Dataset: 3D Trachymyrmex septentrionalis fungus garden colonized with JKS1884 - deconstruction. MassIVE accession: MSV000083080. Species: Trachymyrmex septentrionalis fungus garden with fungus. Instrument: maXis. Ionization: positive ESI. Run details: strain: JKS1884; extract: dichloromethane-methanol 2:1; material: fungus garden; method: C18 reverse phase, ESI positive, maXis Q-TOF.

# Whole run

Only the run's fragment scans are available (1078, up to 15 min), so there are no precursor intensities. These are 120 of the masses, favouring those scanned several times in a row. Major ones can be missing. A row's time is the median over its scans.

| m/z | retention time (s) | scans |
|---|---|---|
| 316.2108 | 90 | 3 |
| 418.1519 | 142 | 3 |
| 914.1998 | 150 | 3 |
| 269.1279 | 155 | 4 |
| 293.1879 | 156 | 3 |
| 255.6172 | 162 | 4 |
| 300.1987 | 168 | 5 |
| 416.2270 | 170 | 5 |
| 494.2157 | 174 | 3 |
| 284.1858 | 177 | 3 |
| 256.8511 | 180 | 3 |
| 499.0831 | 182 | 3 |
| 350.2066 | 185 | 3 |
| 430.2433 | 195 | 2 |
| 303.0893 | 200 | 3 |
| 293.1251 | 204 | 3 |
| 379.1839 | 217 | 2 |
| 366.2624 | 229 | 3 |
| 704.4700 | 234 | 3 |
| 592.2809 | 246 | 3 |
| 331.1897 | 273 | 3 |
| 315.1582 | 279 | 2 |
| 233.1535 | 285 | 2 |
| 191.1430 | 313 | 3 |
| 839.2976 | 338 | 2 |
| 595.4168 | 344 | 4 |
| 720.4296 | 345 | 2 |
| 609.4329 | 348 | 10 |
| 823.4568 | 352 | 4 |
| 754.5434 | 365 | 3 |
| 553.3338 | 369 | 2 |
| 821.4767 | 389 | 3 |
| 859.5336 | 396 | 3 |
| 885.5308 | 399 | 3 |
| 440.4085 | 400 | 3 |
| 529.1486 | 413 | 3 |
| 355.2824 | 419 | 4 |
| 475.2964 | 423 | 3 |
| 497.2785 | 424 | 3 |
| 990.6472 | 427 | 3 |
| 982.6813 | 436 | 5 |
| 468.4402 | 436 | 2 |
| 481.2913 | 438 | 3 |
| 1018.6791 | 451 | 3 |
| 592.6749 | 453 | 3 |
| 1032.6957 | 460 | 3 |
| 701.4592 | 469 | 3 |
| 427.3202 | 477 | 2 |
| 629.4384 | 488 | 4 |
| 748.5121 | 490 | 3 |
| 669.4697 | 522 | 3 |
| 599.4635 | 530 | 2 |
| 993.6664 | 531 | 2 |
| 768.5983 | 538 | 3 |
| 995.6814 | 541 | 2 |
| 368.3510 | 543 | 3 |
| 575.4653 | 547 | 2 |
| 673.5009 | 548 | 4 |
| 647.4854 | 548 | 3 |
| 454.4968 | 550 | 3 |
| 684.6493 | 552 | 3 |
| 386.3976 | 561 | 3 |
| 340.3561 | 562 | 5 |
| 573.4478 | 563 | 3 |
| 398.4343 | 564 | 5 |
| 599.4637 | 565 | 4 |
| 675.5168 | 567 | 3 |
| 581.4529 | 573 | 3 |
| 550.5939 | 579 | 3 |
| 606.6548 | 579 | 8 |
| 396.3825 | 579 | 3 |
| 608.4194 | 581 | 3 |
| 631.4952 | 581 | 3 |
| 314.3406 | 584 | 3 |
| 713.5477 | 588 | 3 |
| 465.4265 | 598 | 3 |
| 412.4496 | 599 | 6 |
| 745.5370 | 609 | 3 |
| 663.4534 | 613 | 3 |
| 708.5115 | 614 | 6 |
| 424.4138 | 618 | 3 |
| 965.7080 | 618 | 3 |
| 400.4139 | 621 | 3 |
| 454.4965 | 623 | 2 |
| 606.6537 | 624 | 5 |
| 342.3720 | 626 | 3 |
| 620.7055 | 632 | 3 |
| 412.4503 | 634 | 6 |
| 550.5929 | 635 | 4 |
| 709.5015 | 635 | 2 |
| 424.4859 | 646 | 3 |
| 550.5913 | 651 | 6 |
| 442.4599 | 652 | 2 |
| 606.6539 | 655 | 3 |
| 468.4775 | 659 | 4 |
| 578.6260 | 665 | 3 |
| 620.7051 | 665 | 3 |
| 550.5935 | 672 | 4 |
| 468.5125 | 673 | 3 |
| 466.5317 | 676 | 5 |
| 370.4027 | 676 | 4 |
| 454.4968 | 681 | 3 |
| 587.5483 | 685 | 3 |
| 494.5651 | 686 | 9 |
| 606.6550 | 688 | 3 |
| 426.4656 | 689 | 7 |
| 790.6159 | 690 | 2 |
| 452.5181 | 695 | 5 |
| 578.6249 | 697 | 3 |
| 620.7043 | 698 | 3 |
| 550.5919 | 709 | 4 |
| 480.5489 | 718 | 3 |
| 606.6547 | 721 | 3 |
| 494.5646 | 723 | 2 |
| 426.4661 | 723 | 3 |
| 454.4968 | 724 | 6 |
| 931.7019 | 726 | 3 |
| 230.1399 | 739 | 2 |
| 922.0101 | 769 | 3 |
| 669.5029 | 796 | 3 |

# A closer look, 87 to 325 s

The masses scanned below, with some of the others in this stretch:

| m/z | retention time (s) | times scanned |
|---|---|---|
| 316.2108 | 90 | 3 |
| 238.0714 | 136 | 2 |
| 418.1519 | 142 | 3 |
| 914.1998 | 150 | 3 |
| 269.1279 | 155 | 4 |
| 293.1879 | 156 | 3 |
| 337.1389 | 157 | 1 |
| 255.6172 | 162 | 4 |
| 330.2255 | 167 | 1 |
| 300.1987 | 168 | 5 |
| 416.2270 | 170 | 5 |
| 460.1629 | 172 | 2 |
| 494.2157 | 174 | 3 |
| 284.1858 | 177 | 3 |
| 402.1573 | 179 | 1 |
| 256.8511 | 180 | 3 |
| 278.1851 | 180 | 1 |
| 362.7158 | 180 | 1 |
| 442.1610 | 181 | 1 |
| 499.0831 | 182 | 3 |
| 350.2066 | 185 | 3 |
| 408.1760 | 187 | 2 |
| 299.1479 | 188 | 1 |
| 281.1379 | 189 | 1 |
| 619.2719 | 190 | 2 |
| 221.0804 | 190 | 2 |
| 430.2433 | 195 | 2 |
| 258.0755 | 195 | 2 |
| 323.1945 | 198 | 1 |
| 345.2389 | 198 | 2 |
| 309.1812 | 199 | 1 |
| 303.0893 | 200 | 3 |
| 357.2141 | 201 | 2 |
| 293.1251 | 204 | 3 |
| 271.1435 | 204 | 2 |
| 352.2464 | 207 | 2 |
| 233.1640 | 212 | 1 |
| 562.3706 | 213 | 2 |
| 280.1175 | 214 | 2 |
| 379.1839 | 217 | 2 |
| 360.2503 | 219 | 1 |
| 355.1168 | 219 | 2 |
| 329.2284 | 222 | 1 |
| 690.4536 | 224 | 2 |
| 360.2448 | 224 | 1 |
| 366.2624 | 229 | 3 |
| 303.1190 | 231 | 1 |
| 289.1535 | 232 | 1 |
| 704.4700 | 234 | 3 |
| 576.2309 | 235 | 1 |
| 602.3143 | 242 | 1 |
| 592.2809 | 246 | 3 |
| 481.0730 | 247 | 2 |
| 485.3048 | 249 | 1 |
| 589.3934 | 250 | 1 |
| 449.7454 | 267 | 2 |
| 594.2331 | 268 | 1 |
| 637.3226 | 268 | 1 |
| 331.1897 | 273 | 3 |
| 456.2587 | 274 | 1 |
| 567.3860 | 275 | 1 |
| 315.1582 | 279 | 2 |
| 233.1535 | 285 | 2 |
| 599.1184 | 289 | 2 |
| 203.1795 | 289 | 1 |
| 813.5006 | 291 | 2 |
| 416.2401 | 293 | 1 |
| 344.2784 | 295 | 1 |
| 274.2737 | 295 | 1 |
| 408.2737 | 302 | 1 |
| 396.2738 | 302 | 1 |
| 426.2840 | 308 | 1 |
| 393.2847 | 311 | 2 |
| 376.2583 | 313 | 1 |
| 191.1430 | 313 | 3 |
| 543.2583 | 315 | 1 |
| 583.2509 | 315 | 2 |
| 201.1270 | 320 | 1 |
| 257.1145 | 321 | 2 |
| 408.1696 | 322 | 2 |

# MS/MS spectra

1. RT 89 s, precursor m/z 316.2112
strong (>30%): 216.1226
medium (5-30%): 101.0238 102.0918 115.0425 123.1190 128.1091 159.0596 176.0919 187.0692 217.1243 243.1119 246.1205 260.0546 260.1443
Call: Ion C16H30NO5+, likely [M+H]+ of C16H29NO5; structure open.
Peaks: 216.1226 = C10H18NO4+; 176.0919 = C7H14NO4+; 102.0918 = C5H12NO+; 101.0238 = C4H5O3+
Structure candidates for C16H29NO5 [M+H]+, most likely first: COC(=O)CCC(=O)OCCN1C(C)(C)CC(O)CC1(C)C: 0.38; C=C(CC(=O)OC)OOCCN1C(C)(C)CC(O)CC1(C)C: 0.15; other: 0.47

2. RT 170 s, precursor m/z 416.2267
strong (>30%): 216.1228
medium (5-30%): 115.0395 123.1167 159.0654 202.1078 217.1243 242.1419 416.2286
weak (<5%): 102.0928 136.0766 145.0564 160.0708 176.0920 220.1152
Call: Ion C20H34NO8+, likely [M+H]+ of C20H33NO8; structure open.
Peaks: 416.2286 = precursor; 216.1228 = C10H18NO4+; 202.1078 = C9H16NO4+; 176.0920 = C7H14NO4+; 159.0654 = C7H11O4+; 123.1167 = C9H15+; 115.0395 = C5H7O3+
Structure candidates for C20H33NO8 [M+H]+, most likely first: COC(=O)CCC(=O)OCCN1C(C)(C)CC(OC(=O)CCC(=O)O)CC1(C)C (in silico): 0.17; other: 0.83

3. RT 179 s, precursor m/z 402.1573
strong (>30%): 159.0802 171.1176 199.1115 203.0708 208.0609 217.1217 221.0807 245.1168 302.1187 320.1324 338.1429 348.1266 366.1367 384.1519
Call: Ion C18H28NO7S+, likely [M+H]+ of C18H27NO7S; structure open.
Peaks: 366.1367 = C18H24NO5S+ (loss of 2 H2O); 348.1266 = C18H22NO4S+ (loss of 3 H2O); 338.1429 = C17H24NO4S+ (loss of CH2O2 + H2O); 320.1324 = C17H22NO3S+; 302.1187 = C14H22O5S+•; 245.1168 = C15H17O3+; 221.0807 = C12H13O4+; 217.1217 = C14H17O2+; 208.0609 = C10H10NO4+; 203.0708 = C12H11O3+; 199.1115 = C14H15O+; 171.1176 = C13H15+; 159.0802 = C11H11O+

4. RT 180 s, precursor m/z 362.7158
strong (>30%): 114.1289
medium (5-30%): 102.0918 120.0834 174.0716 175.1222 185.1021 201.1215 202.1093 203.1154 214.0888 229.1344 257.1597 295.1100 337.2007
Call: By mass alone: 102.0918 C5H12NO+. Formula: undetermined. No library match.

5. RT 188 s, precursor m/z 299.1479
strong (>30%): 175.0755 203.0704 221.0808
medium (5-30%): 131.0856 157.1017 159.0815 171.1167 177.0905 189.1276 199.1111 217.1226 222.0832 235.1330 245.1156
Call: Level 2: Hydroheptilidic-acid | C15H22O6 | [M+H]+ | CC(C)C1CCC2(O)COC(=O)C2C1C=C(CO)C(=O)O. Compound class: Lipids and lipid-like molecules / Prenol lipids.
Peaks: 235.1330 = C14H19O3+ (loss of CH2O2 + H2O); 221.0808 = C12H13O4+; 217.1226 = C14H17O2+; 203.0704 = C12H11O3+; 199.1111 = C14H15O+; 189.1276 = C13H17O+; 177.0905 = C11H13O2+; 171.1167 = C13H15+; 159.0815 = C11H11O+; 157.1017 = C12H13+; 131.0856 = C10H11+

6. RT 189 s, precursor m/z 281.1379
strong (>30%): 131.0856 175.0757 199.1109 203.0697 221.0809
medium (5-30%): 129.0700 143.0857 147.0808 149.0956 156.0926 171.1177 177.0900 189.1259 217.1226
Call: Appears at about the same time as scan 5, and together they fit one molecule, C15H22O6, as [M+H]+ there and [M+H-H2O]+ here. So this ion is probably C15H21O5+.
Peaks: 221.0809 = C12H13O4+ (loss of C3H8O); 217.1226 = C14H17O2+ (loss of CH2O2 + H2O); 203.0697 = C12H11O3+; 175.0757 = C11H11O2+; 171.1177 = C13H15+; 149.0956 = C10H13O+; 147.0808 = C10H11O+; 143.0857 = C11H11+; 131.0856 = C10H11+; 129.0700 = C10H9+

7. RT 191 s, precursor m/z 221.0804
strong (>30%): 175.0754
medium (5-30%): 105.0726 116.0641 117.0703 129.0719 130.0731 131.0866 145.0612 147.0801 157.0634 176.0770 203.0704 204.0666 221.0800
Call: Ion formula C12H13O4+; adduct and structure open.
Peaks: 221.0800 = precursor; 203.0704 = C12H11O3+ (loss of H2O); 175.0754 = C11H11O2+ (loss of CH2O2); 147.0801 = C10H11O+ (loss of C2H2O3); 131.0866 = C10H11+ (loss of C2H2O4); 117.0703 = C9H9+

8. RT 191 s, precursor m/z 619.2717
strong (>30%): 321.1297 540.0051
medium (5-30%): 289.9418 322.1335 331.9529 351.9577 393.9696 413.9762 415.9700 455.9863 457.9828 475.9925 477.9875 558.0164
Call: Comes out with scan 5, and together they fit one molecule, C15H22O6, as [M+H]+ there and [2M+Na]+ here. So this ion is probably C30H44NaO12+.

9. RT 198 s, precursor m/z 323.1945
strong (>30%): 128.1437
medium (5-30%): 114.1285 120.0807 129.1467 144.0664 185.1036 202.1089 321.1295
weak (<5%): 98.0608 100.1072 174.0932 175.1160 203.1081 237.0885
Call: By mass alone: 144.0664 C6H10NO3+, 128.1437 C8H18N+, 120.0807 C8H10N+, 114.1285 C7H16N+. Tentative formulas, best first: C17H27N2O4+ 0.10. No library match.

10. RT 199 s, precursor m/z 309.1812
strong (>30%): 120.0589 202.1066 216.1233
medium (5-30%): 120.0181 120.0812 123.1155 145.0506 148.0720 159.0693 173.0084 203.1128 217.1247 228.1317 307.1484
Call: By mass alone: 120.0812 C8H10N+. Formula: undetermined. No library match.

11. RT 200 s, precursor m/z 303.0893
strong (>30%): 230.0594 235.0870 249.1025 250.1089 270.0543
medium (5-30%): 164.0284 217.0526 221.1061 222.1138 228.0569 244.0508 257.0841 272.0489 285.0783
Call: Mass differences fit CH5N to 272.0489, CH2O2 to 257.0841. Formula: undetermined. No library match.

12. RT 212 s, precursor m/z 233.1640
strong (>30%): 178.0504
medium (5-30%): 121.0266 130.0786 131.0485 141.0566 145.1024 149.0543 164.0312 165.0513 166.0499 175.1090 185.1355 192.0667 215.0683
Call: Tentative composition C14H21N2O+. May be an in-source fragment. Much of the strong signal is not assigned to this ion.

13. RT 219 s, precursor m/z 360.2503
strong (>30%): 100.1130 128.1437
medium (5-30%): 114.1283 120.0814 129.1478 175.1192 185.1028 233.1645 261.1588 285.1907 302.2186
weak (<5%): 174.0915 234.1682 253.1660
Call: By mass alone: 128.1437 C8H18N+, 120.0814 C8H10N+, 114.1283 C7H16N+, 100.1130 C6H14N+. Possible markers: 120.0814 (phenylalanine immonium). Formula: undetermined. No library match.

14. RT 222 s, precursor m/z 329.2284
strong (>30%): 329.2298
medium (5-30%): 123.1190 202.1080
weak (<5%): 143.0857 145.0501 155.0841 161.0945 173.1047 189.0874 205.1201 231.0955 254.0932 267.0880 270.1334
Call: By mass alone: 143.0857 C11H11+. Formula: undetermined. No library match.

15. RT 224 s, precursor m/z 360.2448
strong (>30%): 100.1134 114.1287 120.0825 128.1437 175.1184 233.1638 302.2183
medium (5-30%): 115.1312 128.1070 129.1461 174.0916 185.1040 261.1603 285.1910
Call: By mass alone: 128.1437 C8H18N+, 114.1287 C7H16N+. Formula: undetermined. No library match.

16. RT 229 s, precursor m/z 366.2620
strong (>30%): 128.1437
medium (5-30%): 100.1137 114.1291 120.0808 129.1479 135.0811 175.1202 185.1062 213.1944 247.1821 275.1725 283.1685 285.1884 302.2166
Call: Tentative composition C21H36NO4+. This scan alone may not settle the call.
Peaks: 135.0811 = C9H11O+; 128.1437 = C8H18N+; 120.0808 = C8H10N+

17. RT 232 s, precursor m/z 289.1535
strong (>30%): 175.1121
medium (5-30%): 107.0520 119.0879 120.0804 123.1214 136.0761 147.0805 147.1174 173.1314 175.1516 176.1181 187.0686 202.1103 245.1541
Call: Ion C16H21N2O3+, likely [M+H]+ of C16H20N2O3; structure open.
Peaks: 202.1103 = C12H14N2O+•; 175.1121 = C12H15O+; 147.1174 = C11H15+; 147.0805 = C10H11O+; 136.0761 = C8H10NO+; 120.0804 = C8H10N+

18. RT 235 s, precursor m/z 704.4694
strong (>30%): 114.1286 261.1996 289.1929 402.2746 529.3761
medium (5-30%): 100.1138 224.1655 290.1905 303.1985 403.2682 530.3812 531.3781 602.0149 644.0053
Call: By mass alone: 114.1286 C7H16N+. Formula: undetermined. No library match.

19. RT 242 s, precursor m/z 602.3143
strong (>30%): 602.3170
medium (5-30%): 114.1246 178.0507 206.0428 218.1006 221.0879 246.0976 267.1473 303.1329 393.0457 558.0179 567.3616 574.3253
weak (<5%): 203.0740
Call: Tentatively Destruxin E2, CC(C)C1NC(=O)C2CCCN2C(=O)C(CC2CO2)OC(=O)CCNC(=O)C(C)N(C)C(=O)C(C(C)C)N(C)C1=O or a related isomer (C28H45N5O8, [M+Na]+). Another ion of the same compound would help confirm this.
Peaks: 602.3170 = precursor; 574.3253 = C27H45N5NaO7+ (loss of CO); 267.1473 = C15H20N2NaO+; 221.0879 = C6H13N4O5+; 206.0428 = C8H9NNaO4+; 203.0740 = C15H9N+•; 178.0507 = C9H8NO3+

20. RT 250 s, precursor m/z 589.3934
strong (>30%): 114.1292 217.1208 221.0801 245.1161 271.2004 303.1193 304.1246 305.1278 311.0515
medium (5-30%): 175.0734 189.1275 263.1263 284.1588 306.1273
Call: Ion C27H53N6O8+, likely [M+H]+ of C27H52N6O8; structure open. This scan alone may not settle the call.
Peaks: 306.1273 = C23H16N+; 304.1246 = C10H18N5O6+; 263.1263 = C11H15N6O2+; 217.1208 = C10H13N6+; 189.1275 = C13H17O+; 175.0734 = C7H7N6+

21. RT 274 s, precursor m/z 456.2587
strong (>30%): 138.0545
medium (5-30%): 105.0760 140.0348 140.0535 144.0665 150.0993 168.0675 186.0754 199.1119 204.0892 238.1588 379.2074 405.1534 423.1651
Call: Ion formula C23H38NO8+; adduct and structure open.
Peaks: 238.1588 = C17H20N+; 199.1119 = C14H15O+; 186.0754 = C8H12NO4+; 144.0665 = C6H10NO3+; 140.0348 = C6H6NO3+; 138.0545 = C7H8NO2+
Structure candidates for C23H37NO8 [M+H]+, most likely first: Brasilane E, CC(=O)NC1C(OCC2(C=O)OC23CC(C)(C)CC2C(C)CCC23)OC(CO)C(O)C1O: 0.10; other: 0.90

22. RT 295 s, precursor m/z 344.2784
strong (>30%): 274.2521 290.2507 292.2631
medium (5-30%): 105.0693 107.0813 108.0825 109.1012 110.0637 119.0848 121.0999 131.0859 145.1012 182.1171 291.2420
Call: Ion formula C19H38NO4+; adduct and structure open.

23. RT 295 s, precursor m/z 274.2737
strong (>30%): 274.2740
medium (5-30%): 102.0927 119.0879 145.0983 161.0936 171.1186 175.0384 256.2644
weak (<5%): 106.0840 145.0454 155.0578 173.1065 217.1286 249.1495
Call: Ion formula C16H36NO2+; adduct and structure open.

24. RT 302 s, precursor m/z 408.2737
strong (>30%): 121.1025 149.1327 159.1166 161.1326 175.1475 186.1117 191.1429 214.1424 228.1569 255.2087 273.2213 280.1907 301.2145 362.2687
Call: Ion C23H38NO5+, likely [M+H]+ of C23H37NO5; structure open.
Peaks: 362.2687 = C22H36NO3+ (loss of CH2O2); 280.1907 = C16H26NO3+; 273.2213 = C19H29O+; 191.1429 = C13H19O+; 186.1117 = C9H16NO3+; 175.1475 = C13H19+; 161.1326 = C12H17+; 159.1166 = C12H15+; 149.1327 = C11H17+
Structure candidates for C23H37NO5 [M+H]+, most likely first: C=C1CCC2C(C)(C(=O)O)CCCC2(C)C1CCC(C)CC(=O)NC(C)C(=O)O (in silico): 0.09; C=C1CCC2C(C)(C(=O)NC(C)C(=O)O)CCCC2(C)C1CCC(C)CC(=O)O (in silico): 0.03; other: 0.88

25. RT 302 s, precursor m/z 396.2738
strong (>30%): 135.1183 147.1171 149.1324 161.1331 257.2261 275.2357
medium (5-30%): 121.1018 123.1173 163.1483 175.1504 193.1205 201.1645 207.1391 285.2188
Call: Ion formula C22H38NO5+; adduct and structure open.
Peaks: 257.2261 = C19H29+; 207.1391 = C13H19O2+; 201.1645 = C15H21+; 163.1483 = C12H19+; 161.1331 = C12H17+; 149.1324 = C11H17+; 147.1171 = C11H15+; 123.1173 = C9H15+; 121.1018 = C9H13+

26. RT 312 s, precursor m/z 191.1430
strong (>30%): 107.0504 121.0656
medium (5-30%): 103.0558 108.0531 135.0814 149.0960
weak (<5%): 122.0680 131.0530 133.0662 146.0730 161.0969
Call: Ion formula C13H19O+; adduct and structure open. This scan alone may not settle the call.

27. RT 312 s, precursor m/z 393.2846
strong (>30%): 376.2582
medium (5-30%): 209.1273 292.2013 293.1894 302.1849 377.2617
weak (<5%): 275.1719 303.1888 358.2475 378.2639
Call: Tentatively CC(C)(C)C(=O)Nc1cc(NC(=O)C(C)(C)C)cc(NC(=O)C(C)(C)C)c1 (C21H33N3O3, [M+NH4]+). Class: Benzene and substituted derivatives.
Peaks: 376.2582 = C21H34N3O3+ (loss of NH3); 292.2013 = C16H26N3O2+
Structure candidates for C21H33N3O3 [M+NH4]+, most likely first: CC(C)(C)C(=O)Nc1cc(NC(=O)C(C)(C)C)cc(NC(=O)C(C)(C)C)c1: 0.67; N-[3,5-bis(2-methylbutanoylamino)phenyl]-2-methylbutanamide, CCC(C)C(=O)Nc1cc(NC(=O)C(C)CC)cc(NC(=O)C(C)CC)c1: 0.05; other: 0.28

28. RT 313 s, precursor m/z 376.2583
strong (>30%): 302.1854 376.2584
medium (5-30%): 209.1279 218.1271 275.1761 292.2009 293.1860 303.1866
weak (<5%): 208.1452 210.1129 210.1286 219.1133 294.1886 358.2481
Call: Comes out with scan 27, and together they fit one molecule, C21H33N3O3, as [M+NH4]+ there and [M+H]+ here. The ion is then C21H34N3O3+.
Peaks: 376.2584 = precursor; 358.2481 = C21H32N3O2+ (loss of H2O); 302.1854 = C17H24N3O2+ (loss of C4H10O); 293.1860 = C16H25N2O3+ (loss of C5H9N); 292.2009 = C16H26N3O2+ (loss of C5H8O); 275.1761 = C16H23N2O2+; 219.1133 = C12H15N2O2+; 210.1129 = C11H16NO3+; 209.1279 = C11H17N2O2+; 208.1452 = C11H18N3O+

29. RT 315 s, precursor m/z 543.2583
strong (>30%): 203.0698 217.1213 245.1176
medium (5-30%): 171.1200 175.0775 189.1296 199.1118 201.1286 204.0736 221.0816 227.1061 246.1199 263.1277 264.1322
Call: Tentative composition C30H39O9+.
Peaks: 263.1277 = C15H19O4+; 245.1176 = C15H17O3+; 227.1061 = C15H15O2+; 221.0816 = C12H13O4+; 203.0698 = C12H11O3+; 201.1286 = C14H17O+; 199.1118 = C14H15O+
Structure candidates for C30H40O10 [M+H-H2O]+, most likely first: aspergilloid A, CC(C)C1CCC2=C(C(=O)OC2)C1C=C(CO)C(=O)OCC1(O)CCC(C(C)C)C2C=C(C(=O)O)COC(=O)C21: 0.06; CC(C)C1CCC(O)(COC(=O)C2=CC3C(C(C)C)CCC4(CO4)C3C(=O)OC2)C2C(=O)OCC(C(=O)O)=CC12: 0.04; other: 0.90

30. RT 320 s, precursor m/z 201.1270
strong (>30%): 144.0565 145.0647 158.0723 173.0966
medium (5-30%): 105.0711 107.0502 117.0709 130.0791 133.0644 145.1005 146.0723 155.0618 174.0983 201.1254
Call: Ion formula C14H17O+; adduct and structure open.
Peaks: 201.1254 = precursor; 173.0966 = C12H13O+ (loss of C2H4); 158.0723 = C11H10O+•; 146.0723 = C10H10O+•; 145.1005 = C11H13+ (loss of C3H4O); 145.0647 = C10H9O+ (loss of C4H8); 144.0565 = C10H8O+•; 133.0644 = C9H9O+ (loss of C5H8); 117.0709 = C9H9+ (loss of C5H8O); 107.0502 = C7H7O+ (loss of C7H10)

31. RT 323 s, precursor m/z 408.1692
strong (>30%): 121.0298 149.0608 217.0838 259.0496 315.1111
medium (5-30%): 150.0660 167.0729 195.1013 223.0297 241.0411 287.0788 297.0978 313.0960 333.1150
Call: Formula: undetermined. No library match.

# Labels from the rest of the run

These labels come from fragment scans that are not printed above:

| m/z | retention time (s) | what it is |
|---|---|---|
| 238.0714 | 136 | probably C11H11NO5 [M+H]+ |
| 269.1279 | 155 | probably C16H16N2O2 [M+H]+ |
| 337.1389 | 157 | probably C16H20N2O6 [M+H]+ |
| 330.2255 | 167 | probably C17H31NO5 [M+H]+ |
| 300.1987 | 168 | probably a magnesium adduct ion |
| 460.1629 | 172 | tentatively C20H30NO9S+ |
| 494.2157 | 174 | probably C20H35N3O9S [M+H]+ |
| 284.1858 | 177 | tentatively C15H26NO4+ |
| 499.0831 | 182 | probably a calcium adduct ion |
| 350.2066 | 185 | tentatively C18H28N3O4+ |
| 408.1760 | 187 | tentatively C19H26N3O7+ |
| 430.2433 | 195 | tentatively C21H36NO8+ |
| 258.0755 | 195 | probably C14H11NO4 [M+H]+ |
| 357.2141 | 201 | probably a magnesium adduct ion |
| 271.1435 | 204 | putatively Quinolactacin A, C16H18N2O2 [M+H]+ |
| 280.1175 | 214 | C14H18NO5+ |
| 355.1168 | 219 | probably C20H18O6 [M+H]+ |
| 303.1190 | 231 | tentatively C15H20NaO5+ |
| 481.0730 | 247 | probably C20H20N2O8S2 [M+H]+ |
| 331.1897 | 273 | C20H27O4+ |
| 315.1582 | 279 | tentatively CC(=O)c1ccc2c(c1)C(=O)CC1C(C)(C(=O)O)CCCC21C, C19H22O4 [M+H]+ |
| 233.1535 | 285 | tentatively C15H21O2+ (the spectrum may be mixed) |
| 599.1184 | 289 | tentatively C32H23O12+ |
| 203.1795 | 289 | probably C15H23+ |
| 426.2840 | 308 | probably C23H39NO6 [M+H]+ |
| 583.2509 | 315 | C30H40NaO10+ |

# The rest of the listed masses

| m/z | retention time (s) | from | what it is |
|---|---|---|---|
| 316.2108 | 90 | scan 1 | probably C16H29NO5 [M+H]+ |
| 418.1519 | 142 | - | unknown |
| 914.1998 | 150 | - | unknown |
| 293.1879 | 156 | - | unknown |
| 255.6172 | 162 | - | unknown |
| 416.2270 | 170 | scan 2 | probably C20H33NO8 [M+H]+ |
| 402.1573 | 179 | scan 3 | probably C18H27NO7S [M+H]+ |
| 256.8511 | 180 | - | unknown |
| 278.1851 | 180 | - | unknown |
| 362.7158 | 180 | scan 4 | unknown |
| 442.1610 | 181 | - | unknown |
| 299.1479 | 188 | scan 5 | putatively Hydroheptilidic-acid, C15H22O6 [M+H]+ |
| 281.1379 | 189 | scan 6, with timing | probably [M+H-H2O]+ of the molecule that gives 299.1479 (putatively Hydroheptilidic-acid) |
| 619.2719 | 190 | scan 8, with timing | probably [2M+Na]+ of the molecule that gives 299.1479 (putatively Hydroheptilidic-acid) |
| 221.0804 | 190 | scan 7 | C12H13O4+ |
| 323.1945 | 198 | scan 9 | unknown |
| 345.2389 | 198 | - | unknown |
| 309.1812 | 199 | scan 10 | unknown |
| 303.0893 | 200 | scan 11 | unknown |
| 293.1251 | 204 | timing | probably [M+Na]+ of the molecule that gives 271.1435 (putatively Quinolactacin A) |
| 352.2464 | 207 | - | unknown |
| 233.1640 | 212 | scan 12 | tentatively C14H21N2O+ (the spectrum may be mixed) |
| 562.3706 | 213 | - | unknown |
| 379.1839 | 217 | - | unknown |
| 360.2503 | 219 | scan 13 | unknown |
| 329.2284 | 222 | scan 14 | unknown |
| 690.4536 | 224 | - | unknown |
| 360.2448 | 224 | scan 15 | unknown |
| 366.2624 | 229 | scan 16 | tentatively C21H36NO4+ |
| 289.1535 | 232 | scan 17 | probably C16H20N2O3 [M+H]+ |
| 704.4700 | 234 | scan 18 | unknown |
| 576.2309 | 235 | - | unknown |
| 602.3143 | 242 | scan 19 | tentatively Destruxin E2 or an isomer, C28H45N5O8 [M+Na]+ |
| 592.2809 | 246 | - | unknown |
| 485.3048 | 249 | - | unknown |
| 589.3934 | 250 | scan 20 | probably C27H52N6O8 [M+H]+ |
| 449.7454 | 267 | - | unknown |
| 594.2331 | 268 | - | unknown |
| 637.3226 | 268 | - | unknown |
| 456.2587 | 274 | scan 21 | C23H38NO8+ |
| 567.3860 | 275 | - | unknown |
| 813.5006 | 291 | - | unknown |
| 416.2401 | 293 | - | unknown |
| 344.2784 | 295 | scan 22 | probably C19H38NO4+ |
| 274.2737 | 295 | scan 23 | probably C16H36NO2+ |
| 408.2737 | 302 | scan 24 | probably C23H37NO5 [M+H]+ |
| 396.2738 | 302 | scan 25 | C22H38NO5+ |
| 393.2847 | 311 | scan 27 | tentatively CC(C)(C)C(=O)Nc1cc(NC(=O)C(C)(C)C)cc(NC(=O)C(C)(C)C)c1, C21H33N3O3 [M+NH4]+, usually a lab contaminant |
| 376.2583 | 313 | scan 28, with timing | probably [M+H]+ of the molecule that gives 393.2847 (C21H33N3O3), usually a lab contaminant |
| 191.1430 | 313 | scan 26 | probably C13H19O+ |
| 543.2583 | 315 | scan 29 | tentatively C30H39O9+ |
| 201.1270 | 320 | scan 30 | C14H17O+ |
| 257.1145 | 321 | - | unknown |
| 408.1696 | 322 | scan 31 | unknown |

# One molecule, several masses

- At 188 s, 3 masses probably come from one molecule, putatively Hydroheptilidic-acid (C15H22O6): 299.1479 [M+H]+, 281.1379 [M+H-H2O]+ and 619.2719 [2M+Na]+.
- At 204 s, 2 masses probably come from one molecule, putatively Quinolactacin A (C16H18N2O2): 271.1435 [M+H]+ and 293.1251 [M+Na]+.
- At 311 s, 2 masses probably come from one molecule, tentatively CC(C)(C)C(=O)Nc1cc(NC(=O)C(C)(C)C)cc(NC(=O)C(C)(C)C)c1 (C21H33N3O3), usually a lab contaminant: 393.2847 [M+NH4]+ and 376.2583 [M+H]+.